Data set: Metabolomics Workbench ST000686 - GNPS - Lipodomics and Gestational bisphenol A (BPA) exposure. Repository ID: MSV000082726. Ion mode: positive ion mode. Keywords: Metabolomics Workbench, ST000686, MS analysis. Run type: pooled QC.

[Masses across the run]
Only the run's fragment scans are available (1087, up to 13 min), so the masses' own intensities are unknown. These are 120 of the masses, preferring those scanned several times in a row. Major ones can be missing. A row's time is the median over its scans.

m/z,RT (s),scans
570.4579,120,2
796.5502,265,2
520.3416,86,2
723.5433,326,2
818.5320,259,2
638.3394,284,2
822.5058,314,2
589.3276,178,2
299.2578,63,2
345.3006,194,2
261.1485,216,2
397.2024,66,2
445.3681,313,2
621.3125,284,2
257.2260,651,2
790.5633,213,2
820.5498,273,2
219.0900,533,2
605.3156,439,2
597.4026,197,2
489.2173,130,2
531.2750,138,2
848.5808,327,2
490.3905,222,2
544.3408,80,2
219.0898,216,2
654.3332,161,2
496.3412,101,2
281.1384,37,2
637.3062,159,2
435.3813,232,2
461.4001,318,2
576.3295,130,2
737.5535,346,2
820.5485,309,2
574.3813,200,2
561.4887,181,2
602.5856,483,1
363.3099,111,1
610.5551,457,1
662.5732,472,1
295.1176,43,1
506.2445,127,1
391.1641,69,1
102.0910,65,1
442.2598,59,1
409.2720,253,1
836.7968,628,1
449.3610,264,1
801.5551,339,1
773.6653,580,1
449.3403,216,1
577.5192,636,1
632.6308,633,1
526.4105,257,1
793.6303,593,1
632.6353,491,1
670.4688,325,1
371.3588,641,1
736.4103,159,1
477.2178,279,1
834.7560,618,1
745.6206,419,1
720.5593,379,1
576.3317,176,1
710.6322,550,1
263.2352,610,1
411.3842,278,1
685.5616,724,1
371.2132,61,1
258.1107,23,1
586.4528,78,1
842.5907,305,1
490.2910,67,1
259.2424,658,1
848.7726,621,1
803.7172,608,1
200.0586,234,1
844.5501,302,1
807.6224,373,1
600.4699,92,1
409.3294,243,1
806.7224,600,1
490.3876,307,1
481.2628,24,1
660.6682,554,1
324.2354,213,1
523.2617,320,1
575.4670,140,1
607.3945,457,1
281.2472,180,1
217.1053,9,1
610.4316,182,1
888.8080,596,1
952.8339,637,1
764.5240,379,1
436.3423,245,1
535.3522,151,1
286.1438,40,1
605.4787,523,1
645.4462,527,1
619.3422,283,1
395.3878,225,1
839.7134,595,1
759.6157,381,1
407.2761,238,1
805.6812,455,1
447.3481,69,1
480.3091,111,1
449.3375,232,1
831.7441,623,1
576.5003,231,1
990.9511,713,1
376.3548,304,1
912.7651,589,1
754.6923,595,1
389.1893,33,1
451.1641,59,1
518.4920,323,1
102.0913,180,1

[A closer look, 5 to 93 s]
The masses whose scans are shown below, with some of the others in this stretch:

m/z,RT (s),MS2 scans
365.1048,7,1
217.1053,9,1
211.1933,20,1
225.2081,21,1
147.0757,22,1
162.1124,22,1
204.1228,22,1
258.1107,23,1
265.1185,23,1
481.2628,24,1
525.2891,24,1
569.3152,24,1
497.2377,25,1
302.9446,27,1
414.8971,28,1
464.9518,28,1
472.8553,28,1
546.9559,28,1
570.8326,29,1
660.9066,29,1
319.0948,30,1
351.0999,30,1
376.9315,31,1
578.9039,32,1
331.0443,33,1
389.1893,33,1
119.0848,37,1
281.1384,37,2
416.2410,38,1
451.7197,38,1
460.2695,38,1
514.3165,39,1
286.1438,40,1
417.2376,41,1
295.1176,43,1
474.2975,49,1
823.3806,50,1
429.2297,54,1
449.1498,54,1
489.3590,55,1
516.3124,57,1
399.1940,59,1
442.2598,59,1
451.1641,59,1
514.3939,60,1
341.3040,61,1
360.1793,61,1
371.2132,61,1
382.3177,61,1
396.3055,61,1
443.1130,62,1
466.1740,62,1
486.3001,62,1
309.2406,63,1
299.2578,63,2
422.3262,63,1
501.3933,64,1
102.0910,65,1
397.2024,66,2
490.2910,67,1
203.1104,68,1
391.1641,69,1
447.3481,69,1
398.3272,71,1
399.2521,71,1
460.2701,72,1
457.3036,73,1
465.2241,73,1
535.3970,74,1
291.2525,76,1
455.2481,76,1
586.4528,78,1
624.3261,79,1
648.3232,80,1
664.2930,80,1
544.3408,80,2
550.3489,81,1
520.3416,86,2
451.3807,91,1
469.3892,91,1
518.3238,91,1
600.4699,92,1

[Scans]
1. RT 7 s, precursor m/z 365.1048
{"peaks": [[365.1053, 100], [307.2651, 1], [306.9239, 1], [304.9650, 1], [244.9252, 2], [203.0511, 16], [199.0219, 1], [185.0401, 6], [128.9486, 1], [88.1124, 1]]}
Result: C12H22NaO11+; most likely C12H22O11 as [M+Na]+. No structure assigned. Confidence 0.81.
Peak formulas, by exact mass:
199.0219 C6H8NaO6+ (C6H14O5 lost)
203.0511 C6H12NaO6+ (C6H10O5 lost)
365.1053 precursor

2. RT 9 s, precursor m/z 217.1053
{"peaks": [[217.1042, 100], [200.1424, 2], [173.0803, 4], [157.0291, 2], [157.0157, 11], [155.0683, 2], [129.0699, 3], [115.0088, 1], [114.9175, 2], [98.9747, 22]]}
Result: Fragments with one fitting formula: 129.0699 C10H9+.

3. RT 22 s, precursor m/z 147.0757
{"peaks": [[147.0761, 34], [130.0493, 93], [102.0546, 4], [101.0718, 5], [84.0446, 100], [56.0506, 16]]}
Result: Best structure, with high confidence: Glutamine, NC(=O)CCC(N)C(=O)O (C5H10N2O3, [M+H]+). Confidence 0.91. Class: Carboxylic acids and derivatives.
Candidates for C5H10N2O3 [M+H]+, with the chance of each:
Glutamine, NC(=O)CCC(N)C(=O)O 0.91
not listed 0.09
Peak formulas, by exact mass:
84.0446 C4H6NO+ (CH5NO2 lost)
130.0493 C5H8NO3+ (NH3 lost)
147.0761 precursor

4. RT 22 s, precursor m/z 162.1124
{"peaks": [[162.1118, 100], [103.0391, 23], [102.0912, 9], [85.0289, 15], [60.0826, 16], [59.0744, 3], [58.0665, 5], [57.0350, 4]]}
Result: Ion formula C7H16NO3+; adduct and structure open. Confidence 1.00. Class: Organonitrogen compounds.
Peak formulas, by exact mass:
85.0289 C4H5O2+
102.0912 C5H12NO+ (C2H4O2 lost)
103.0391 C4H7O3+ (C3H9N lost)
162.1118 precursor

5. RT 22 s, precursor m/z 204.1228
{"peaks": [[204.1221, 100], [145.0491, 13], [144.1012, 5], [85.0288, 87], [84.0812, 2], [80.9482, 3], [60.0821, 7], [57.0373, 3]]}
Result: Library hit: Acetylcarnitine; C9H17NO4; [M+H]+; [N+](C)(C)(C)CC(CC(=O)[O-])OC(C)=O. Belongs to Lipids and lipid-like molecules > Fatty Acyls.
Peak formulas, by exact mass:
84.0812 C5H10N+ (C4H8O4 lost)
85.0288 C4H5O2+ acylcarnitine marker
144.1012 C7H14NO2+ (C2H4O2 lost)
145.0491 C6H9O4+ (C3H9N lost)
204.1221 precursor

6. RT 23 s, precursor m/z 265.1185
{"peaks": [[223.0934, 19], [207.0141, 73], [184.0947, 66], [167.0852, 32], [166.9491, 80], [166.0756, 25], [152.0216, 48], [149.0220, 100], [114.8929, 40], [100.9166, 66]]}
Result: Ion formula C13H17N2O4+; adduct and structure open. This scan alone may not settle the call. Much of the strong signal is not assigned to this ion.

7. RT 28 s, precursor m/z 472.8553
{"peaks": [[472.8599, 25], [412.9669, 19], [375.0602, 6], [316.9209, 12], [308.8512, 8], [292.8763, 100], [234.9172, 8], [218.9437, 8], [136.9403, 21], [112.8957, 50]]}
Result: Likely inorganic or metal-containing ion. Confidence 0.80.

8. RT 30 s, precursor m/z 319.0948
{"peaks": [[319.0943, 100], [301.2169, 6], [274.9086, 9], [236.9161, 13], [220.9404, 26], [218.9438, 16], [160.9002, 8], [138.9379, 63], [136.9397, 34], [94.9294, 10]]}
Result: Ion formula C15H20KO5+; adduct and structure open. Another ion of the same compound would help confirm this. Much of the strong signal is not assigned to this ion.

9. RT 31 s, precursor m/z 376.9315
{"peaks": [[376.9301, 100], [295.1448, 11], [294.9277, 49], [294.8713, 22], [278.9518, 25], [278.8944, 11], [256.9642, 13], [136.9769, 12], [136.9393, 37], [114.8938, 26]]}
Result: Likely inorganic or metal-containing ion. Confidence 0.80.

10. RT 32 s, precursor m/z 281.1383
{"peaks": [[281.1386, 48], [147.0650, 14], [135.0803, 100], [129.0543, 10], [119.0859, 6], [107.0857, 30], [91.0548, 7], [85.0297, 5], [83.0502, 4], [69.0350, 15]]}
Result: Ion formula C15H21O5+; adduct and structure open. Confidence 1.00.
Candidates for C15H22O6 [M+H-H2O]+, with the chance of each:
Cc1ccc(C2OC(CO)C(O)C(C(O)CO)O2)cc1C 0.27
Cc1ccc(C2OCC(O)C(C(O)C(O)CO)O2)cc1C 0.09
Cc1ccc(C2OCC(O)C(C(O)C(O)CO)O2)c(C)c1 0.07
not listed 0.57
Peak formulas, by exact mass:
91.0548 C7H7+ (C8H14O5 lost)
107.0857 C8H11+ (C7H10O5 lost)
119.0859 C9H11+ (C6H10O5 lost)
129.0543 C6H9O3+ (C9H12O2 lost)
135.0803 C9H11O+ (C6H10O4 lost)
147.0650 C6H11O4+ (C9H10O lost)
281.1386 precursor

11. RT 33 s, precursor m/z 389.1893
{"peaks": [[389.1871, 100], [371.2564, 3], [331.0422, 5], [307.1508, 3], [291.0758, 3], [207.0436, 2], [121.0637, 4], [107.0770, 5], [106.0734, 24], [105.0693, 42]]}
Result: Fragments with one fitting formula: 105.0693 C8H9+. Formula candidates: C21H29N2O3S+ 0.18.

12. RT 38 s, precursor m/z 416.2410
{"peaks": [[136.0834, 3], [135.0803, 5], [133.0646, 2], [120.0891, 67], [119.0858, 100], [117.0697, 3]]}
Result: Fragments with one fitting formula: 135.0803 C9H11O+, 119.0858 C9H11+.

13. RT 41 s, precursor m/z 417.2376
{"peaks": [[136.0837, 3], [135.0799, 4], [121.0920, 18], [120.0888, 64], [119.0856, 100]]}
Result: Fragments with one fitting formula: 119.0856 C9H11+. Formula candidates: C23H33N2O5+ 0.17.

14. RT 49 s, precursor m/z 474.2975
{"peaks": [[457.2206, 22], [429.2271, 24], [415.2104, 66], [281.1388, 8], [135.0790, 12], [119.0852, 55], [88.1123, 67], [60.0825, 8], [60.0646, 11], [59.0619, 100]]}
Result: Fragments with one fitting formula: 119.0852 C9H11+, 88.1123 C5H14N+.

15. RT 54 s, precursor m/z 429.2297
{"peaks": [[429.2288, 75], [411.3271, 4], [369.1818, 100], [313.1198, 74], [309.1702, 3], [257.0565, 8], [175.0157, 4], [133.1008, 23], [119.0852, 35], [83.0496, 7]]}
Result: Fragments with one fitting formula: 133.1008 C10H13+, 119.0852 C9H11+, 83.0496 C5H7O+. Formula candidates: C26H29N4O2+ 0.21.

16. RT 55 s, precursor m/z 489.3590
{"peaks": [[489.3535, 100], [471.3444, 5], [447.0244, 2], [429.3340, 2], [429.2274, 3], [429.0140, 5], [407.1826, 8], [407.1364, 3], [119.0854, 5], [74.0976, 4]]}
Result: Ion formula C30H49O5+; adduct and structure open.

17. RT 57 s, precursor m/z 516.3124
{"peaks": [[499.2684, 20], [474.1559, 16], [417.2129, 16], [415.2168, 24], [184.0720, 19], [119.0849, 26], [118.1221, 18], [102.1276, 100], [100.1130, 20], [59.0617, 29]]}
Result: Fragments with one fitting formula: 119.0849 C9H11+, 118.1221 C6H16NO+, 102.1276 C6H16N+. Formula candidates: C33H42NO4+ 0.25.

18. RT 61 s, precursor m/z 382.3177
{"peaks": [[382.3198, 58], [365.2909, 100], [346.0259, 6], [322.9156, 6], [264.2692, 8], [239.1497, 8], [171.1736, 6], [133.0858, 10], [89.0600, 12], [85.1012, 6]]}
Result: C19H44NO6+; most likely C19H40O6 as [M+NH4]+. No structure assigned. Confidence 0.84. Class: Organooxygen compounds. This scan alone may not settle the call.
Candidates for C19H40O6 [M+NH4]+, with the chance of each:
CC(C)CCCCCCOCCOCCOCCOCCOCCO 0.08
3,6,9,12,15-Pentaoxatetracosan-1-ol, CCCCCCCCCOCCOCCOCCOCCOCCO 0.05
CCC(C)CCCCCOCCOCCOCCOCCOCCO 0.05
not listed 0.82
Peak formulas, by exact mass:
85.1012 C6H13+
89.0600 C4H9O2+
133.0858 C6H13O3+
171.1736 C11H23O+
239.1497 C10H23O6+ (C9H21N lost)
264.2692 C18H34N+
365.2909 C19H41O6+ (NH3 lost)
382.3198 precursor

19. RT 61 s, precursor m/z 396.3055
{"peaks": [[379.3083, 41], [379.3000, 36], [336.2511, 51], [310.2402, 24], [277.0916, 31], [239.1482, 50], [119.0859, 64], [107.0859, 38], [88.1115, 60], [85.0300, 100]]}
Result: Fragments with one fitting formula: 119.0859 C9H11+, 107.0859 C8H11+, 88.1115 C5H14N+.

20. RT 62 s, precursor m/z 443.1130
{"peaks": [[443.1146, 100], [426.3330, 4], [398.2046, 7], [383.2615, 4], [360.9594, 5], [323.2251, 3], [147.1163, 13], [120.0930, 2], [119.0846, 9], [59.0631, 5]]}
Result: Fragments with one fitting formula: 147.1163 C11H15+, 119.0846 C9H11+.

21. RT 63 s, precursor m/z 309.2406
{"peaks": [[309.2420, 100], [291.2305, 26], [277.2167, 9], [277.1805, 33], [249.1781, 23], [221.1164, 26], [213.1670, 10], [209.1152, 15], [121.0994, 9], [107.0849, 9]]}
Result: Fragments with one fitting formula: 107.0849 C8H11+.

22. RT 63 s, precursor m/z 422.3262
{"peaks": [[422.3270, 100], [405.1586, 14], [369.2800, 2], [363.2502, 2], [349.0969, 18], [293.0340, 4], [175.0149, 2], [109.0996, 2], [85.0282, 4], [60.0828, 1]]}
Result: Losses from the precursor: C3H9N to 363.2502. Fragments with one fitting formula: 85.0282 C4H5O2+.

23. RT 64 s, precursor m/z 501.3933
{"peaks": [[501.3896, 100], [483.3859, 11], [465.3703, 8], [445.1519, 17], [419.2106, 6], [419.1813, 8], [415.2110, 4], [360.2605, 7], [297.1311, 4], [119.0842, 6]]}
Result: Ion formula probably C32H53O4+.

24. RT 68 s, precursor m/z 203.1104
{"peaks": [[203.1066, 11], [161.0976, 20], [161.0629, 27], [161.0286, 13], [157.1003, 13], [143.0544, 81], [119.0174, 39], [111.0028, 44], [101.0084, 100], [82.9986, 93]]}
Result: Losses from the precursor: C3H6 to 161.0629.

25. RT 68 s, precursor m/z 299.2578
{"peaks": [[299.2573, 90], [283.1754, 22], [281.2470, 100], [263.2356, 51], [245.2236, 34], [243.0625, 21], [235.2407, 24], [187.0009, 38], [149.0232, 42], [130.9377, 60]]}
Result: Losses from the precursor: H2O to 281.2470, 2 H2O to 263.2356, CH2O2 + H2O to 235.2407.

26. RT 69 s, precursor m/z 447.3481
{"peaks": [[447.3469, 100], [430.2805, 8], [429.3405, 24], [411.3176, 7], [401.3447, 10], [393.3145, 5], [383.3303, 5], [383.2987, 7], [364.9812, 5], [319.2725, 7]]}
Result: Ion formula probably C28H47O4+.

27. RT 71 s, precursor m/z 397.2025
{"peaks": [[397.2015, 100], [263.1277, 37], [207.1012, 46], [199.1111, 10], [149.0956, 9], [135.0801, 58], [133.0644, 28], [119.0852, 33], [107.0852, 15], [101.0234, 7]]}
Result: Ion formula probably C24H29O5+. Confidence 0.58.
Candidates for C24H30O6 [M+H-H2O]+, with the chance of each:
Dimethyldibenzylidene sorbitol, Cc1ccc(C2OC3COC(c4ccc(C)c(C)c4)OC3C(C(O)CO)O2)cc1C 0.10
Cc1cc(C)cc(C2OC3COC(c4cc(C)cc(C)c4)OC3C(C(O)CO)O2)c1 0.03
not listed 0.87
Peak formulas, by exact mass:
101.0234 C4H5O3+
107.0852 C8H11+
119.0852 C9H11+
133.0644 C9H9O+
135.0801 C9H11O+
149.0956 C10H13O+
199.1111 C14H15O+ (C10H14O4 lost)
207.1012 C12H15O3+ (C12H14O2 lost)
263.1277 C15H19O4+ (C9H10O lost)
397.2015 precursor

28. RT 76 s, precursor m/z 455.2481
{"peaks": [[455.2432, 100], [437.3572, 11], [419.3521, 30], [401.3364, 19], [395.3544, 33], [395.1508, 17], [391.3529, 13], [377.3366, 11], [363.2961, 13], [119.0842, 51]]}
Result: Unassigned.

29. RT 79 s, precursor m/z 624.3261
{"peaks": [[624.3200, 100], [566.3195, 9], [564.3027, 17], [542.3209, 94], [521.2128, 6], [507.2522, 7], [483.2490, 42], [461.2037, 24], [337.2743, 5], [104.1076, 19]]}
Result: Losses from the precursor: C2H4O2 to 564.3027. Fragments with one fitting formula: 104.1076 C5H14NO+. Often a marker: 104.1076 (choline); isomers are possible.

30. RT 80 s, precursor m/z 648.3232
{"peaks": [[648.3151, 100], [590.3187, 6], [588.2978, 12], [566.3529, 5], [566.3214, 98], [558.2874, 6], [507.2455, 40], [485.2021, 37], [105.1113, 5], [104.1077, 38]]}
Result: Losses from the precursor: C2H4O2 to 588.2978. Fragments with one fitting formula: 104.1077 C5H14NO+. Often a marker: 104.1077 (choline); isomers are possible.

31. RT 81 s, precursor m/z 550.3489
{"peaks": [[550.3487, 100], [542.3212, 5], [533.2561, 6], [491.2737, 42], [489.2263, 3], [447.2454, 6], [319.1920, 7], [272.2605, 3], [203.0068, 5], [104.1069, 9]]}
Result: Losses from the precursor: C3H9N to 491.2737. Fragments with one fitting formula: 104.1069 C5H14NO+. Often a marker: 104.1069 (choline); isomers are possible.

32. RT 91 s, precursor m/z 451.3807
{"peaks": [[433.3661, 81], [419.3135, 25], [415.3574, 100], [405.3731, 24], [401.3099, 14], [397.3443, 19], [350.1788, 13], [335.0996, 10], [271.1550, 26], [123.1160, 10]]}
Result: Ion formula probably C28H51O4+. Confidence 0.56.
Peak formulas, by exact mass:
123.1160 C9H15+
397.3443 C28H45O+ (3 H2O lost)
405.3731 C27H49O2+ (CH2O2 lost)
415.3574 C28H47O2+ (2 H2O lost)
433.3661 C28H49O3+ (H2O lost)

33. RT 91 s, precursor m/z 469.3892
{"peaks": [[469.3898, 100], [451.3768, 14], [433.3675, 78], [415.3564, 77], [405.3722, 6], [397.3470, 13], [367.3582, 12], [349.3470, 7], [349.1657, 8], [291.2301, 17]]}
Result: C28H53O5+; most likely C28H52O5 as [M+H]+. No structure assigned. Confidence 0.86.
Peak formulas, by exact mass:
349.3470 C24H45O+ (C4H8O4 lost)
367.3582 C24H47O2+ (C4H6O3 lost)
397.3470 C28H45O+
405.3722 C27H49O2+ (CH2O2 + H2O lost)
415.3564 C28H47O2+ (3 H2O lost)
433.3675 C28H49O3+ (2 H2O lost)
451.3768 C28H51O4+ (H2O lost)
469.3898 precursor

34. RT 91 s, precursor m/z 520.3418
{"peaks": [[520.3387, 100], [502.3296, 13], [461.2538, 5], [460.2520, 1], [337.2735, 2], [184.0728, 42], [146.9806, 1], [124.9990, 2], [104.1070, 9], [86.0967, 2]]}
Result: Tentatively the lipid LPC 18:2 (C26H50NO7P, [M+H]+). Confidence 0.57.
Peak formulas, by exact mass:
104.1070 C5H14NO+
124.9990 C2H6O4P+
184.0728 C5H15NO4P+
502.3296 C26H49NO6P+ (H2O lost)
520.3387 precursor

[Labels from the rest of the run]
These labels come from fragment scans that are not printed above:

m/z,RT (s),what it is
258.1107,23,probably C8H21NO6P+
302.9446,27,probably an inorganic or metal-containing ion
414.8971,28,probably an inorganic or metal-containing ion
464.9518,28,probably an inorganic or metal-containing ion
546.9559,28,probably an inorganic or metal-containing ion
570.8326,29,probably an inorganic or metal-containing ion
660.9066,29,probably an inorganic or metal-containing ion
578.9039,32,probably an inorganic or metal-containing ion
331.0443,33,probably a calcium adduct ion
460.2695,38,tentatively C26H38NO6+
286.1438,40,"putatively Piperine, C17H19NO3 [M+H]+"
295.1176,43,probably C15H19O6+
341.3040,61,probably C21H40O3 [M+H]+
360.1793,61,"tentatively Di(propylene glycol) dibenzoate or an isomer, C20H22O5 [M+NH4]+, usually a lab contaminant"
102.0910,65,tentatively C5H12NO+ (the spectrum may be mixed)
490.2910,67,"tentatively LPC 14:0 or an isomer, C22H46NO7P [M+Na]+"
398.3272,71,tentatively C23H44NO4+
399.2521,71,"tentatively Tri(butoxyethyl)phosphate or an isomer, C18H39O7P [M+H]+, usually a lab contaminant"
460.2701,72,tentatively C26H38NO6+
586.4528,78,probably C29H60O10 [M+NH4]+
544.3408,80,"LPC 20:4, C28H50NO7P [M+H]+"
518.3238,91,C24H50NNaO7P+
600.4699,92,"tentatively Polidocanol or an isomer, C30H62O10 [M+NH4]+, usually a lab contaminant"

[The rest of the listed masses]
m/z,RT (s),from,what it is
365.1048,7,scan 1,probably C12H22O11 [M+Na]+
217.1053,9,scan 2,unknown
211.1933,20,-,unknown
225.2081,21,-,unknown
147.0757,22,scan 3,"Glutamine, C5H10N2O3 [M+H]+"
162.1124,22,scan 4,C7H16NO3+
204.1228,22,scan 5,"putatively Acetylcarnitine, C9H17NO4 [M+H]+"
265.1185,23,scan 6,probably C13H17N2O4+ (the spectrum may be mixed)
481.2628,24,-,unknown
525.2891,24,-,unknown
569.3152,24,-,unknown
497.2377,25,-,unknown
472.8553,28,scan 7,probably an inorganic or metal-containing ion
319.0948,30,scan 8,probably C15H20KO5+ (the spectrum may be mixed)
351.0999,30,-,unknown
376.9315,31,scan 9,probably an inorganic or metal-containing ion
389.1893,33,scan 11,unknown
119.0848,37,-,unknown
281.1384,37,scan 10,C15H21O5+
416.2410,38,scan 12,unknown
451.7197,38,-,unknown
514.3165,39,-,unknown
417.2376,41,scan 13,unknown
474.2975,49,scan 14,unknown
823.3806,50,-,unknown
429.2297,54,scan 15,unknown
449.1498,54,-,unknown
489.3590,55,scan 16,probably C30H49O5+
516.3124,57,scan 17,unknown
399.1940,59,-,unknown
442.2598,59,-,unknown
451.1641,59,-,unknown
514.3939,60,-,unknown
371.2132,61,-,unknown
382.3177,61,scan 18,probably C19H40O6 [M+NH4]+
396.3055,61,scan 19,unknown
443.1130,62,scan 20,unknown
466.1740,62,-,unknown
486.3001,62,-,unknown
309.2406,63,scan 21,unknown
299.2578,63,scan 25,unknown
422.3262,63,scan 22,unknown
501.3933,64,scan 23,tentatively C32H53O4+
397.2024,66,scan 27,tentatively C24H29O5+
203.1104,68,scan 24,unknown
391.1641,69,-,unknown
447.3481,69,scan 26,tentatively C28H47O4+
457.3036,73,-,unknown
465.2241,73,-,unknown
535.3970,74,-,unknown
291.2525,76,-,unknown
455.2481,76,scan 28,unknown
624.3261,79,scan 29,unknown
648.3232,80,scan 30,unknown
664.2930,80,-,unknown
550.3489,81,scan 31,unknown
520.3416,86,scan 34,"tentatively LPC 18:2, C26H50NO7P [M+H]+"
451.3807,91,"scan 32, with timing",probably [M+H-H2O]+ of the molecule that gives 469.3892 (C28H52O5)
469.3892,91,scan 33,probably C28H52O5 [M+H]+

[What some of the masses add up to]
- At 91 s, 2 masses probably come from one molecule, C28H52O5: 469.3892 [M+H]+ and 451.3807 [M+H-H2O]+.